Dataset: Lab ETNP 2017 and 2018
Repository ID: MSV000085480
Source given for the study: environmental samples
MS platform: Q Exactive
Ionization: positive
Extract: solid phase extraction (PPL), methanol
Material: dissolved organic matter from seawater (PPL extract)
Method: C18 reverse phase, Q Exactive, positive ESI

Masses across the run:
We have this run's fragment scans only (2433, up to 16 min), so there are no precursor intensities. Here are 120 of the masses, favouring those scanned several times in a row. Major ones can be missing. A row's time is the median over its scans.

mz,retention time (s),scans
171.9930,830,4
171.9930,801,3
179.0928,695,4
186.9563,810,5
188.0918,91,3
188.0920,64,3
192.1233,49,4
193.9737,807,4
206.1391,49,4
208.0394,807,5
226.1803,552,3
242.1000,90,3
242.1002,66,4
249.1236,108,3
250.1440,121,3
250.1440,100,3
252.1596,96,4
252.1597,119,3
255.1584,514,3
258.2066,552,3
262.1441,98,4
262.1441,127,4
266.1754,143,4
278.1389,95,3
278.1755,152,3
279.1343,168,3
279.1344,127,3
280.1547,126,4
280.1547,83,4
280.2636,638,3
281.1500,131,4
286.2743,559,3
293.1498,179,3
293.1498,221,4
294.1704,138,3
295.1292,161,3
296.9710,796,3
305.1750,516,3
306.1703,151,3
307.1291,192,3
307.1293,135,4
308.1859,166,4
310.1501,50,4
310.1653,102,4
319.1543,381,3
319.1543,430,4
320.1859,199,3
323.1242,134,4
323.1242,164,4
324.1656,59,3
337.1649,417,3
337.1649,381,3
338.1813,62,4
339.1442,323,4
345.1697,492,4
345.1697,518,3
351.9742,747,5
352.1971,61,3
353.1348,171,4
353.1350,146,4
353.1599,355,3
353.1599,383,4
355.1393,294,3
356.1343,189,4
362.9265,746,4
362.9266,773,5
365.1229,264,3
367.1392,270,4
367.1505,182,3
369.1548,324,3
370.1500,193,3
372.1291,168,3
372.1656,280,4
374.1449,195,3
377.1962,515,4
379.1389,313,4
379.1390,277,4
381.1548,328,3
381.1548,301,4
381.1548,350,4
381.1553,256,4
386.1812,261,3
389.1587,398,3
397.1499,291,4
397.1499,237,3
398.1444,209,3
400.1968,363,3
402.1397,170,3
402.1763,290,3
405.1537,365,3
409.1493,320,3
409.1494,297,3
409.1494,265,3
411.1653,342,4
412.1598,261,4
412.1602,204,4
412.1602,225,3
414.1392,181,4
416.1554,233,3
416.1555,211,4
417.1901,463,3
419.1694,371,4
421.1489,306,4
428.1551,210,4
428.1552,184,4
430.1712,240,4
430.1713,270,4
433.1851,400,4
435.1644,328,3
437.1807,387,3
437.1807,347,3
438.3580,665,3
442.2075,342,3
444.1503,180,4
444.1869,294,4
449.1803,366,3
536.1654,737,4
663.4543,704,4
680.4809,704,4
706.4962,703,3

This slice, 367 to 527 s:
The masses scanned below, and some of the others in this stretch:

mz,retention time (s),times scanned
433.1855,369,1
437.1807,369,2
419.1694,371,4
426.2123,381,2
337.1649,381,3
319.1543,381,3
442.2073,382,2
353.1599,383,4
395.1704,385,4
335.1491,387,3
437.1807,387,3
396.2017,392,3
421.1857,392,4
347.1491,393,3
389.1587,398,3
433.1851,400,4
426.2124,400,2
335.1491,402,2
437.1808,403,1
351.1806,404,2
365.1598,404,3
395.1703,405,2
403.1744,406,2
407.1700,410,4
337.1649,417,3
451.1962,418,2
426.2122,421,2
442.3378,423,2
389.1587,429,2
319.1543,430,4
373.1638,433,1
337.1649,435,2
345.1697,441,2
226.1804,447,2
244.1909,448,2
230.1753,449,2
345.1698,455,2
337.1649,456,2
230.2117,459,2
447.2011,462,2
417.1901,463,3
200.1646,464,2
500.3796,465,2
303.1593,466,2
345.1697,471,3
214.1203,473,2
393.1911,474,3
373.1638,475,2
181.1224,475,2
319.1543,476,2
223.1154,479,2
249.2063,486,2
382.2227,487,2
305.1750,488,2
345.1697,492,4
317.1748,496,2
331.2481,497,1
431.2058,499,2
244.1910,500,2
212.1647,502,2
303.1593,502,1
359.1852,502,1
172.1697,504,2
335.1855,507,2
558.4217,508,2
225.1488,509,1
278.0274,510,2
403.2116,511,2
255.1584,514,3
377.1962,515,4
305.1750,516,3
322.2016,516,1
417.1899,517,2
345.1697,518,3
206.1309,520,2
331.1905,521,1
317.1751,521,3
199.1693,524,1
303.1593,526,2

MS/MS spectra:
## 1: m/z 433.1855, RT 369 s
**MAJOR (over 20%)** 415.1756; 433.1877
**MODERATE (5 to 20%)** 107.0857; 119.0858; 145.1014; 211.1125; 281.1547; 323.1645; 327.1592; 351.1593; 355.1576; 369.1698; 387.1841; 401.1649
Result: C23H29O8+; most likely C23H28O8 as [M+H]+. No structure assigned.
Peak assignments:
107.0857 C8H11+
119.0858 C9H11+
145.1014 C11H13+
211.1125 C15H15O+
281.1547 C19H21O2+
323.1645 C21H23O3+
327.1592 C20H23O4+
351.1593 C22H23O4+
369.1698 C22H25O5+ loss of CH2O2 + H2O
415.1756 C23H27O7+ loss of H2O
433.1877 C23H29O8+ precursor

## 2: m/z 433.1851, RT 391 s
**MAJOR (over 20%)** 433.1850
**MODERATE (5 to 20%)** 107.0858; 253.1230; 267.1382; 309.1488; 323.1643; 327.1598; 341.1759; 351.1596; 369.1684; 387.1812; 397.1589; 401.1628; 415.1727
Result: Tentative composition C23H29O8+.
Peak assignments:
107.0858 C8H11+
253.1230 C17H17O2+
267.1382 C18H19O2+
309.1488 C20H21O3+
323.1643 C21H23O3+
327.1598 C20H23O4+
341.1759 C21H25O4+ loss of C2H4O4
351.1596 C22H23O4+
387.1812 C22H27O6+ loss of CH2O2
433.1850 C23H29O8+ precursor

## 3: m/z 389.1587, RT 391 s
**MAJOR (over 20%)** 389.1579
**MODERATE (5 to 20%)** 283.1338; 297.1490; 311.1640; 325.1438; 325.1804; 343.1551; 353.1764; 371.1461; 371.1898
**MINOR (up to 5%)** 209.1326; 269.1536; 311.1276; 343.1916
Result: Tentative composition C19H26NaO7+.
Peak assignments:
209.1326 C16H17+
269.1536 C18H21O2+
283.1338 C18H19O3+
297.1490 C19H21O3+
311.1276 C19H19O4+
371.1461 C19H24NaO6+ loss of H2O
389.1579 C19H26NaO7+ precursor

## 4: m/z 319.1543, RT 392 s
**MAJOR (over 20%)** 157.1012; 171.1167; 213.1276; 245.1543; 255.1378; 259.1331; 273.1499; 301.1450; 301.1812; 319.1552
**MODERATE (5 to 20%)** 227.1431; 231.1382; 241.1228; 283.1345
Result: Composition C18H23O5+; not identified further.
Peak assignments:
157.1012 C12H13+
171.1167 C13H15+
213.1276 C15H17O+
227.1431 C16H19O+ loss of C2H4O4
231.1382 C15H19O2+ loss of C3H4O3
241.1228 C16H17O2+ loss of C2H6O3
245.1543 C16H21O2+ loss of C2H2O3
255.1378 C17H19O2+ loss of CH2O2 + H2O
259.1331 C16H19O3+ loss of C2H4O2
273.1499 C17H21O3+ loss of CH2O2
319.1552 C18H23O5+ precursor

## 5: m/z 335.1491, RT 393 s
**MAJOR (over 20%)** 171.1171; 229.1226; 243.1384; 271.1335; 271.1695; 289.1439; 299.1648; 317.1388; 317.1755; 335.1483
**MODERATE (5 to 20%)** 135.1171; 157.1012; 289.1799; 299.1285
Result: C18H23O6+; most likely C18H22O6 as [M+H]+. No structure assigned.
Peak assignments:
135.1171 C10H15+
157.1012 C12H13+
171.1171 C13H15+
229.1226 C15H17O2+
243.1384 C16H19O2+ loss of C2H4O4
271.1335 C17H19O3+ loss of CH2O2 + H2O
289.1439 C17H21O4+ loss of CH2O2
299.1285 C18H19O4+ loss of 2 H2O
317.1388 C18H21O5+ loss of H2O
335.1483 C18H23O6+ precursor

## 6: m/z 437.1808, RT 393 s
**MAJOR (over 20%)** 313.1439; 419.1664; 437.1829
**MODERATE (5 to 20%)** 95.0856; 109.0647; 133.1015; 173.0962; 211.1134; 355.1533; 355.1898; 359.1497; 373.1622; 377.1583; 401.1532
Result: C22H29O9+; most likely C22H28O9 as [M+H]+. No structure assigned. Likely class: Prenol lipids.
Peak assignments:
95.0856 C7H11+
109.0647 C7H9O+
133.1015 C10H13+
173.0962 C12H13O+
313.1439 C19H21O4+
359.1497 C20H23O6+ loss of C2H6O3
437.1829 C22H29O9+ precursor

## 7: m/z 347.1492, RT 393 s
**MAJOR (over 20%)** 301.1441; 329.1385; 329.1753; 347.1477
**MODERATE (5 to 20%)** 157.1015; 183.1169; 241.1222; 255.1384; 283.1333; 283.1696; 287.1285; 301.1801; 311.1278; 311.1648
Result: C19H23O6+; most likely C19H22O6 as [M+H]+. No structure assigned.
Structure candidates for C19H22O6 [M+H]+, most likely first:
Gibberellic acid, C=C1CC23CC1(O)CCC2C12C=CC(O)C(C)(C(=O)O1)C2C3C(=O)O, p=0.17
Ponalactone A, CC(C)C1OC(=O)C=C2C1=CC1OC(=O)C3(C)C(O)C4OC4C2(C)C13, p=0.06
not listed, p=0.77
Peak assignments:
157.1015 C12H13+
183.1169 C14H15+
241.1222 C16H17O2+
255.1384 C17H19O2+ loss of C2H4O4
283.1333 C18H19O3+ loss of CH2O2 + H2O
287.1285 C17H19O4+ loss of C2H4O2
301.1441 C18H21O4+ loss of CH2O2
311.1278 C19H19O4+ loss of 2 H2O
329.1385 C19H21O5+ loss of H2O
347.1477 C19H23O6+ precursor

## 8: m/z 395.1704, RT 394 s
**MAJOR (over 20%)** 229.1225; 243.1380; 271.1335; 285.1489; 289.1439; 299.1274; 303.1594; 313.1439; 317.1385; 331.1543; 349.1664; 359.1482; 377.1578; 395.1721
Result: C20H27O8+; most likely C20H26O8 as [M+H]+. No structure assigned.
Peak assignments:
229.1225 C15H17O2+
243.1380 C16H19O2+
271.1335 C17H19O3+
285.1489 C18H21O3+
289.1439 C17H21O4+
299.1274 C18H19O4+
303.1594 C18H23O4+ loss of C2H4O4
313.1439 C19H21O4+
317.1385 C18H21O5+ loss of C2H6O3
331.1543 C19H23O5+ loss of CH2O2 + H2O
395.1721 C20H27O8+ precursor

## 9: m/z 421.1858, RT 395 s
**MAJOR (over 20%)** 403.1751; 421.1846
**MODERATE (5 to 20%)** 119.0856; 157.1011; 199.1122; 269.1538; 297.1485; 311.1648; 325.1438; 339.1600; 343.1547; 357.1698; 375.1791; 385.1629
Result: C22H29O8+; most likely C22H28O8 as [M+H]+. No structure assigned.
Peak assignments:
119.0856 C9H11+
157.1011 C12H13+
199.1122 C14H15O+
269.1538 C18H21O2+
297.1485 C19H21O3+
311.1648 C20H23O3+
325.1438 C20H21O4+
339.1600 C21H23O4+
343.1547 C20H23O5+ loss of C2H6O3
357.1698 C21H25O5+ loss of CH2O2 + H2O
403.1751 C22H27O7+ loss of H2O
421.1846 C22H29O8+ precursor

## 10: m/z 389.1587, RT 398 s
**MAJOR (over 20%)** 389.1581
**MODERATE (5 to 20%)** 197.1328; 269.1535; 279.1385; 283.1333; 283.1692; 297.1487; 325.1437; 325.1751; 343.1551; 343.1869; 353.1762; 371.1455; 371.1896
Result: Tentative composition C21H25O7+. A better scan would help confirm this.
Peak assignments:
197.1328 C15H17+
269.1535 C18H21O2+
279.1385 C19H19O2+
283.1333 C18H19O3+
283.1692 C19H23O2+
297.1487 C19H21O3+ loss of C2H4O4
325.1437 C20H21O4+ loss of CH2O2 + H2O
343.1551 C20H23O5+ loss of CH2O2
389.1581 C21H25O7+ precursor

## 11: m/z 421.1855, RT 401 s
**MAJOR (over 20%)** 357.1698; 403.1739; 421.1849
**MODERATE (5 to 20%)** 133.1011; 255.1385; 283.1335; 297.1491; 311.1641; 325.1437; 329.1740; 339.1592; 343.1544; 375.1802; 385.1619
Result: C22H29O8+; most likely C22H28O8 as [M+H]+. No structure assigned.
Structure candidates for C22H28O8 [M+H]+, most likely first:
CC1CC12C(=O)C1=C(C(=O)C2O)C2(C)CCCC(C)(CC(=O)O)C2C(O)C1OC=O, p=0.10
not listed, p=0.90
Peak assignments:
133.1011 C10H13+
255.1385 C17H19O2+
283.1335 C18H19O3+
297.1491 C19H21O3+
311.1641 C20H23O3+
325.1437 C20H21O4+
339.1592 C21H23O4+
343.1544 C20H23O5+ loss of C2H6O3
357.1698 C21H25O5+ loss of CH2O2 + H2O
375.1802 C21H27O6+ loss of CH2O2
421.1849 C22H29O8+ precursor

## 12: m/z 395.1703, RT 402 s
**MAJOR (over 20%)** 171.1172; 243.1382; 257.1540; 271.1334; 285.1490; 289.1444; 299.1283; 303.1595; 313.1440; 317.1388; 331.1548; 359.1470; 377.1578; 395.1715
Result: C20H27O8+; most likely C20H26O8 as [M+H]+. No structure assigned.
Peak assignments:
171.1172 C13H15+
243.1382 C16H19O2+
257.1540 C17H21O2+
271.1334 C17H19O3+
285.1490 C18H21O3+
289.1444 C17H21O4+
299.1283 C18H19O4+
303.1595 C18H23O4+ loss of C2H4O4
313.1440 C19H21O4+
317.1388 C18H21O5+ loss of C2H6O3
331.1548 C19H23O5+ loss of CH2O2 + H2O
395.1715 C20H27O8+ precursor

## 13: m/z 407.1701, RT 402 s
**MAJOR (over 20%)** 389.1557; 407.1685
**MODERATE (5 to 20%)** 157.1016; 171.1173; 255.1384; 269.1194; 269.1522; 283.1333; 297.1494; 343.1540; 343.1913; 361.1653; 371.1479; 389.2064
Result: C21H27O8+; most likely C21H26O8 as [M+H]+. No structure assigned.
Peak assignments:
157.1016 C12H13+
171.1173 C13H15+
255.1384 C17H19O2+
283.1333 C18H19O3+
297.1494 C19H21O3+
343.1540 C20H23O5+ loss of CH2O2 + H2O
361.1653 C20H25O6+ loss of CH2O2
407.1685 C21H27O8+ precursor

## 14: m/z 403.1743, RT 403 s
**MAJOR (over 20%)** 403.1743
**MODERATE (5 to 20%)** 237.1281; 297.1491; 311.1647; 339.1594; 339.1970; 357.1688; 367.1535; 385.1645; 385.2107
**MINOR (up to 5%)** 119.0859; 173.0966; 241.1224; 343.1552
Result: Tentative composition C22H27O7+. A better scan would help confirm this.
Peak assignments:
119.0859 C9H11+
173.0966 C12H13O+
237.1281 C17H17O+
241.1224 C16H17O2+
297.1491 C19H21O3+
311.1647 C20H23O3+ loss of C2H4O4
339.1594 C21H23O4+ loss of CH2O2 + H2O
343.1552 C20H23O5+ loss of C2H4O2
367.1535 C22H23O5+ loss of 2 H2O
385.1645 C22H25O6+ loss of H2O
403.1743 C22H27O7+ precursor

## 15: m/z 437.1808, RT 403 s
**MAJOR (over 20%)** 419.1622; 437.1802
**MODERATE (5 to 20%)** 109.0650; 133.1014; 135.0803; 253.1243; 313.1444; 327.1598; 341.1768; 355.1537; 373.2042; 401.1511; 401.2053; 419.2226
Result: Tentative composition C22H29O9+.
Peak assignments:
109.0650 C7H9O+
133.1014 C10H13+
135.0803 C9H11O+
313.1444 C19H21O4+
327.1598 C20H23O4+
355.1537 C21H23O5+
437.1802 C22H29O9+ precursor

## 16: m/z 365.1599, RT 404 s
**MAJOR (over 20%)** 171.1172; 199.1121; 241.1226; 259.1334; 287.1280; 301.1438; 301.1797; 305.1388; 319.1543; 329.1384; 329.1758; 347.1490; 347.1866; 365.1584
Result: C19H25O7+; most likely C19H24O7 as [M+H]+. No structure assigned.
Peak assignments:
171.1172 C13H15+
199.1121 C14H15O+
241.1226 C16H17O2+
259.1334 C16H19O3+
287.1280 C17H19O4+ loss of C2H6O3
301.1438 C18H21O4+ loss of CH2O2 + H2O
305.1388 C17H21O5+ loss of C2H4O2
319.1543 C18H23O5+ loss of CH2O2
329.1384 C19H21O5+ loss of 2 H2O
347.1490 C19H23O6+ loss of H2O
365.1584 C19H25O7+ precursor

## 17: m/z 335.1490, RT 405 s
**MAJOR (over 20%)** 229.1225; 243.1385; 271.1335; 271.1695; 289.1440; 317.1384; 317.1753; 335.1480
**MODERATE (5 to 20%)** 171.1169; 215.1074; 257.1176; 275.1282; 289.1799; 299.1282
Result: C18H23O6+; most likely C18H22O6 as [M+H]+. No structure assigned.
Peak assignments:
171.1169 C13H15+
215.1074 C14H15O2+
229.1225 C15H17O2+
243.1385 C16H19O2+ loss of C2H4O4
257.1176 C16H17O3+ loss of C2H6O3
271.1335 C17H19O3+ loss of CH2O2 + H2O
275.1282 C16H19O4+ loss of C2H4O2
289.1440 C17H21O4+ loss of CH2O2
299.1282 C18H19O4+ loss of 2 H2O
317.1384 C18H21O5+ loss of H2O
335.1480 C18H23O6+ precursor

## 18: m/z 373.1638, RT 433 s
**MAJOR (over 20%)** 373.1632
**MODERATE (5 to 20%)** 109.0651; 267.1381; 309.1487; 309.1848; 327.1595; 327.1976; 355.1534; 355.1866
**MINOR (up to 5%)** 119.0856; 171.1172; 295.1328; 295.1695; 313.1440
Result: Composition C21H25O6+; not identified further. May be an in-source fragment.
Peak assignments:
109.0651 C7H9O+
119.0856 C9H11+
171.1172 C13H15+
267.1381 C18H19O2+
295.1328 C19H19O3+ loss of C2H6O3
295.1695 C20H23O2+ loss of CH2O4
309.1487 C20H21O3+ loss of CH2O2 + H2O
313.1440 C19H21O4+ loss of C2H4O2
327.1595 C20H23O4+ loss of CH2O2
355.1534 C21H23O5+ loss of H2O
373.1632 C21H25O6+ precursor

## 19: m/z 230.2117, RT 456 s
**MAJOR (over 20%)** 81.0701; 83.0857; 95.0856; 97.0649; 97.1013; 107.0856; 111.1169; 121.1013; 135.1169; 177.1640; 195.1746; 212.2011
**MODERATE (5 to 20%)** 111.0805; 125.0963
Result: Composition C13H28NO2+; not identified further. Likely class: Fatty Acyls.
Peak assignments:
81.0701 C6H9+
83.0857 C6H11+
95.0856 C7H11+
97.0649 C6H9O+
97.1013 C7H13+
107.0856 C8H11+
111.0805 C7H11O+
111.1169 C8H15+
121.1013 C9H13+
125.0963 C8H13O+
135.1169 C10H15+
177.1640 C13H21+ loss of 2 H2O + NH3
195.1746 C13H23O+ loss of H2O + NH3
212.2011 C13H26NO+ loss of H2O

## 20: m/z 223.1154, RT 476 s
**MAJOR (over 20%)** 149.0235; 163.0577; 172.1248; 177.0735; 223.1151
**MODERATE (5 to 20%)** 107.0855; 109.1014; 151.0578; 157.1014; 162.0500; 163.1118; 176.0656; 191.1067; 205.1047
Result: Composition C13H19OS+; not identified further. Likely class: Thiophenols.
Peak assignments:
107.0855 C8H11+
109.1014 C8H13+
151.0578 C9H11S+ loss of C4H8O
157.1014 C12H13+
163.0577 C10H11S+ loss of C3H8O
163.1118 C11H15O+ loss of C2H4S
172.1248 C13H16+•
176.0656 C11H12S+•
177.0735 C11H13S+ loss of C2H6O
205.1047 C13H17S+ loss of H2O
223.1151 C13H19OS+ precursor

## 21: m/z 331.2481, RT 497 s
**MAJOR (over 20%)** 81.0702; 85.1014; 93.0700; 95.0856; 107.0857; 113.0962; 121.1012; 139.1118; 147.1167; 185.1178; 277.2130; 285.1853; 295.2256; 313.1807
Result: C18H35O5+; most likely C18H34O5 as [M+H]+. No structure assigned.
Peak assignments:
81.0702 C6H9+
85.1014 C6H13+
93.0700 C7H9+
95.0856 C7H11+
107.0857 C8H11+
113.0962 C7H13O+
121.1012 C9H13+
139.1118 C9H15O+
147.1167 C11H15+
185.1178 C10H17O3+

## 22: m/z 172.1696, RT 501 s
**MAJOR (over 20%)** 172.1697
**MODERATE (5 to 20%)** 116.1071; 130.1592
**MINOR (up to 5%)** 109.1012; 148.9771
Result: C10H22NO+; most likely C10H21NO as [M+H]+. No structure assigned. Likely class: Carboxylic acids and derivatives.
Structure candidates for C10H21NO [M+H]+, most likely first:
N,N-Dibutylacetamide, CCCCN(CCCC)C(C)=O, p=0.17
not listed, p=0.83
Peak assignments:
109.1012 C8H13+
116.1071 C6H14NO+ loss of C4H8
130.1592 C8H20N+ loss of C2H2O
172.1697 C10H22NO+ precursor

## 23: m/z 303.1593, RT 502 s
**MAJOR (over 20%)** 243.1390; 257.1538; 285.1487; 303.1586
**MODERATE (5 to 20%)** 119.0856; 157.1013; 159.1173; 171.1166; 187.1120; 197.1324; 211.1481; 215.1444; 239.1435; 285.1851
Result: Composition C18H23O4+; not identified further.
Peak assignments:
119.0856 C9H11+
157.1013 C12H13+
159.1173 C12H15+
171.1166 C13H15+
187.1120 C13H15O+
197.1324 C15H17+
211.1481 C16H19+ loss of C2H4O4
239.1435 C17H19O+ loss of CH2O2 + H2O
243.1390 C16H19O2+ loss of C2H4O2
257.1538 C17H21O2+ loss of CH2O2
285.1487 C18H21O3+ loss of H2O
303.1586 C18H23O4+ precursor

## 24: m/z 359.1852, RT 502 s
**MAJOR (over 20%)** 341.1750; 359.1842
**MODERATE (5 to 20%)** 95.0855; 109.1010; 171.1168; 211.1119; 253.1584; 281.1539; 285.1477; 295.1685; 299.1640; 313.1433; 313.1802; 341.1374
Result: Composition C21H27O5+; not identified further.
Peak assignments:
95.0855 C7H11+
109.1010 C8H13+
171.1168 C13H15+
211.1119 C15H15O+
253.1584 C18H21O+
281.1539 C19H21O2+ loss of C2H6O3
299.1640 C19H23O3+ loss of C2H4O2
313.1433 C19H21O4+ loss of C2H6O
313.1802 C20H25O3+ loss of CH2O2
341.1750 C21H25O4+ loss of H2O
359.1842 C21H27O5+ precursor

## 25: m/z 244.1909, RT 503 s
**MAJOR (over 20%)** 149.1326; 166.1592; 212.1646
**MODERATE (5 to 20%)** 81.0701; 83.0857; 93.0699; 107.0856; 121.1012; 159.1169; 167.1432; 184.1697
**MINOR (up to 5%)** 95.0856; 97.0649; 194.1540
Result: C13H26NO3+; most likely C13H25NO3 as [M+H]+. No structure assigned. Likely class: Fatty Acyls.
Peak assignments:
81.0701 C6H9+
83.0857 C6H11+
93.0699 C7H9+
95.0856 C7H11+
97.0649 C6H9O+
107.0856 C8H11+
121.1012 C9H13+
149.1326 C11H17+
159.1169 C12H15+
166.1592 C11H20N+ loss of C2H6O3
167.1432 C11H19O+ loss of C2H7NO2
184.1697 C11H22NO+ loss of C2H4O2
194.1540 C12H20NO+
212.1646 C12H22NO2+ loss of CH4O

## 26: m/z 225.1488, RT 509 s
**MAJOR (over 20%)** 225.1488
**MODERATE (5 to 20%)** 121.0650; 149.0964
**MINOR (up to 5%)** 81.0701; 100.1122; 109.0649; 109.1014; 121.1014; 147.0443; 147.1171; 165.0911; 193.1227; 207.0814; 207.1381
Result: Composition C13H21O3+; not identified further.
Structure candidates for C13H20O3 [M+H]+, most likely first:
Methyl jasmonate, CCC=CCC1C(=O)CCC1CC(=O)OC, p=0.19
not listed, p=0.81
Peak assignments:
81.0701 C6H9+
109.0649 C7H9O+
109.1014 C8H13+
121.0650 C8H9O+
121.1014 C9H13+
147.1171 C11H15+ loss of C2H6O3
149.0964 C10H13O+ loss of C3H8O2
165.0911 C10H13O2+ loss of C3H8O
193.1227 C12H17O2+ loss of CH4O
207.1381 C13H19O2+ loss of H2O
225.1488 C13H21O3+ precursor

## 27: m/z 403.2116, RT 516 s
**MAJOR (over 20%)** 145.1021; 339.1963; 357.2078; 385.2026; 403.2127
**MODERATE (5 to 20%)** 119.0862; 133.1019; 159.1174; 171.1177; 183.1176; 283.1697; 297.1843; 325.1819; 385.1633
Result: Composition C23H31O6+; not identified further.
Peak assignments:
119.0862 C9H11+
133.1019 C10H13+
145.1021 C11H13+
159.1174 C12H15+
171.1177 C13H15+
183.1176 C14H15+
283.1697 C19H23O2+
339.1963 C22H27O3+ loss of CH2O2 + H2O
385.2026 C23H29O5+ loss of H2O
403.2127 C23H31O6+ precursor

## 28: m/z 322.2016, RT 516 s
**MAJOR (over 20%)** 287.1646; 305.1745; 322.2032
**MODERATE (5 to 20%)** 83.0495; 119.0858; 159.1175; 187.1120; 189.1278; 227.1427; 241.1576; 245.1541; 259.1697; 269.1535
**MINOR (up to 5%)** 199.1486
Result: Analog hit: Psilostachyin B | C=C1C(=O)OC2C1CCC(C)=C1CCC(=O)OC12C | [M+NH4]+ | delta +42.0470 | +C3H6. Formula C18H24O4, [M+NH4]+. The link is tentative.
Peak assignments:
119.0858 C9H11+
159.1175 C12H15+
187.1120 C13H15O+
189.1278 C13H17O+
199.1486 C15H19+
227.1427 C16H19O+
245.1541 C16H21O2+ loss of C2H7NO2
259.1697 C17H23O2+ loss of CH5NO2
269.1535 C18H21O2+ loss of 2 H2O + NH3
287.1646 C18H23O3+ loss of H2O + NH3
305.1745 C18H25O4+ loss of NH3
322.2032 C18H28NO4+ precursor

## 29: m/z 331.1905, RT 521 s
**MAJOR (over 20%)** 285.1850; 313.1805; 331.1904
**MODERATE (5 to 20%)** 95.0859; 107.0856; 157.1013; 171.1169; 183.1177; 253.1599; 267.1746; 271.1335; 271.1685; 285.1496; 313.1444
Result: Composition C20H27O4+; not identified further.
Peak assignments:
95.0859 C7H11+
107.0856 C8H11+
157.1013 C12H13+
171.1169 C13H15+
183.1177 C14H15+
253.1599 C18H21O+ loss of C2H6O3
267.1746 C19H23O+ loss of CH2O2 + H2O
271.1335 C17H19O3+ loss of C3H8O
285.1496 C18H21O3+ loss of C2H6O
285.1850 C19H25O2+ loss of CH2O2
313.1805 C20H25O3+ loss of H2O
331.1904 C20H27O4+ precursor

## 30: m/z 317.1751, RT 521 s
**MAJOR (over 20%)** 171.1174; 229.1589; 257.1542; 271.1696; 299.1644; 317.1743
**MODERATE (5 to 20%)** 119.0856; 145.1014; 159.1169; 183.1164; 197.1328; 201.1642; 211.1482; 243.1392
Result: Composition C19H25O4+; not identified further.
Peak assignments:
119.0856 C9H11+
145.1014 C11H13+
159.1169 C12H15+
171.1174 C13H15+
183.1164 C14H15+
197.1328 C15H17+
201.1642 C15H21+
211.1482 C16H19+
229.1589 C16H21O+ loss of C3H4O3
243.1392 C16H19O2+ loss of C3H6O2
257.1542 C17H21O2+ loss of C2H4O2
271.1696 C18H23O2+ loss of CH2O2
299.1644 C19H23O3+ loss of H2O
317.1743 C19H25O4+ precursor

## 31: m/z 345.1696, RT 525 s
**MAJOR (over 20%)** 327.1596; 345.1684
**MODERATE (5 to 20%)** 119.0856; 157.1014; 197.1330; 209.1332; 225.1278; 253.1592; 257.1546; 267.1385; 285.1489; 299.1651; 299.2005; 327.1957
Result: Composition C20H25O5+; not identified further.
Peak assignments:
119.0856 C9H11+
157.1014 C12H13+
197.1330 C15H17+
209.1332 C16H17+
225.1278 C16H17O+
253.1592 C18H21O+ loss of C2H4O4
257.1546 C17H21O2+ loss of C3H4O3
267.1385 C18H19O2+ loss of C2H6O3
285.1489 C18H21O3+ loss of C2H4O2
299.1651 C19H23O3+ loss of CH2O2
327.1596 C20H23O4+ loss of H2O
345.1684 C20H25O5+ precursor

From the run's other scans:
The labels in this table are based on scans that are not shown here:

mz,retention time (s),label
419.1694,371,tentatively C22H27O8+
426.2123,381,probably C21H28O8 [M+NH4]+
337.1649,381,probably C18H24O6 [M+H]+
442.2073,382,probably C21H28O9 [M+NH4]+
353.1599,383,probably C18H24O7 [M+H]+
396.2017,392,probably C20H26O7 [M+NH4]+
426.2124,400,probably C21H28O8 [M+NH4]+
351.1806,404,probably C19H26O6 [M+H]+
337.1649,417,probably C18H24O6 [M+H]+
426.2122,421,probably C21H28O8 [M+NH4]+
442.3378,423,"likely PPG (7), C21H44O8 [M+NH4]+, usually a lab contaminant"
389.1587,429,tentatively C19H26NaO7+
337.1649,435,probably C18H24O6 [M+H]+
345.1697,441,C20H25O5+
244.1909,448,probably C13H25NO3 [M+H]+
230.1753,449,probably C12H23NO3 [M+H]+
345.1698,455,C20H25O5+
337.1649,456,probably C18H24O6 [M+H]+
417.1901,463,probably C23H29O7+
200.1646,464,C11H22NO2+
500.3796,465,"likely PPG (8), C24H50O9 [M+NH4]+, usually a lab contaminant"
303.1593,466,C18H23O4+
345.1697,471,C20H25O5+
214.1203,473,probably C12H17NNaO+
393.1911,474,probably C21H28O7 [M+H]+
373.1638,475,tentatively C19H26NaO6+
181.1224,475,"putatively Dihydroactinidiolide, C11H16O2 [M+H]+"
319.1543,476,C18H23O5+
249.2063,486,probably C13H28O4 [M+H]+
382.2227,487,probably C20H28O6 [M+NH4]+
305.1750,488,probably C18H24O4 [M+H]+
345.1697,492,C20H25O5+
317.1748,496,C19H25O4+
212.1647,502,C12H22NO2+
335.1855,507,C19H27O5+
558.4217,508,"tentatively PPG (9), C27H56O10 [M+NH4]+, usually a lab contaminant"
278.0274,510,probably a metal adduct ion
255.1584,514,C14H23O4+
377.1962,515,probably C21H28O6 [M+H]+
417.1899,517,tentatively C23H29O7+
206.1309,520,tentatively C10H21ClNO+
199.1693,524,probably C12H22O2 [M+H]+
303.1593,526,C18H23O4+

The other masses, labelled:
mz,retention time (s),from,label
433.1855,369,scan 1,probably C23H28O8 [M+H]+
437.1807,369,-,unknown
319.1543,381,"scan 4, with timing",probably [M+H-H2O]+ of the molecule that gives 337.1649 (C18H24O6)
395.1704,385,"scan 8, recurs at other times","probably C20H26O8 [M+H]+ (perhaps background, or a peak's tail)"
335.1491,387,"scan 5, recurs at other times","probably C18H22O6 [M+H]+ (perhaps background, or a peak's tail)"
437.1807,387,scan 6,probably C22H28O9 [M+H]+
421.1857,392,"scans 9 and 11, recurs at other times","probably C22H28O8 [M+H]+ (perhaps background, or a peak's tail)"
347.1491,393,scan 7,probably C19H22O6 [M+H]+
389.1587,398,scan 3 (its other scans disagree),tentatively C19H26NaO7+
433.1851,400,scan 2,tentatively C23H29O8+
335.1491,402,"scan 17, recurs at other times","probably C18H22O6 [M+H]+ (perhaps background, or a peak's tail)"
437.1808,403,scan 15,tentatively C22H29O9+
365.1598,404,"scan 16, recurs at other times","probably C19H24O7 [M+H]+ (perhaps background, or a peak's tail)"
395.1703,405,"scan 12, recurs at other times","probably C20H26O8 [M+H]+ (perhaps background, or a peak's tail)"
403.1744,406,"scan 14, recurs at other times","tentatively C22H27O7+ (perhaps background, or a peak's tail)"
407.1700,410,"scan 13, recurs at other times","probably C21H26O8 [M+H]+ (perhaps background, or a peak's tail)"
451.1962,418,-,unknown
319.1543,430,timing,probably [M+H-H2O]+ of the molecule that gives 337.1649 (C18H24O6)
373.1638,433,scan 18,probably C21H25O6+
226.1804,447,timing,probably [M+H-H2O]+ of the molecule that gives 244.1909 (C13H25NO3)
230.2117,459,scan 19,C13H28NO2+
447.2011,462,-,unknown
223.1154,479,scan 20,C13H19OS+
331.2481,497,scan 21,probably C18H34O5 [M+H]+
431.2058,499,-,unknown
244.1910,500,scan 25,probably C13H25NO3 [M+H]+
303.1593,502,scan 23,C18H23O4+
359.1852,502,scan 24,C21H27O5+
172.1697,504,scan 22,probably C10H21NO [M+H]+
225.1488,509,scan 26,C13H21O3+
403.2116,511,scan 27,C23H31O6+
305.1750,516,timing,probably [M+H]+ of the molecule that gives 322.2016 (C18H24O4)
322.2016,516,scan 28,probably C18H24O4 [M+NH4]+
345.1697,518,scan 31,C20H25O5+
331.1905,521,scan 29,C20H27O4+
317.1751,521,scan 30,C19H25O4+

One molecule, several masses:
- At 381 s, 2 masses probably come from one molecule, C18H24O6: 337.1649 [M+H]+ and 319.1543 [M+H-H2O]+.
- At 435 s, 2 masses probably come from one molecule, C18H24O6: 337.1649 [M+H]+ and 319.1543 [M+H-H2O]+.
- At 448 s, 2 masses probably come from one molecule, C13H25NO3: 244.1909 [M+H]+ and 226.1804 [M+H-H2O]+.
- At 516 s, 2 masses probably come from one molecule, C18H24O4: 322.2016 [M+NH4]+ and 305.1750 [M+H]+.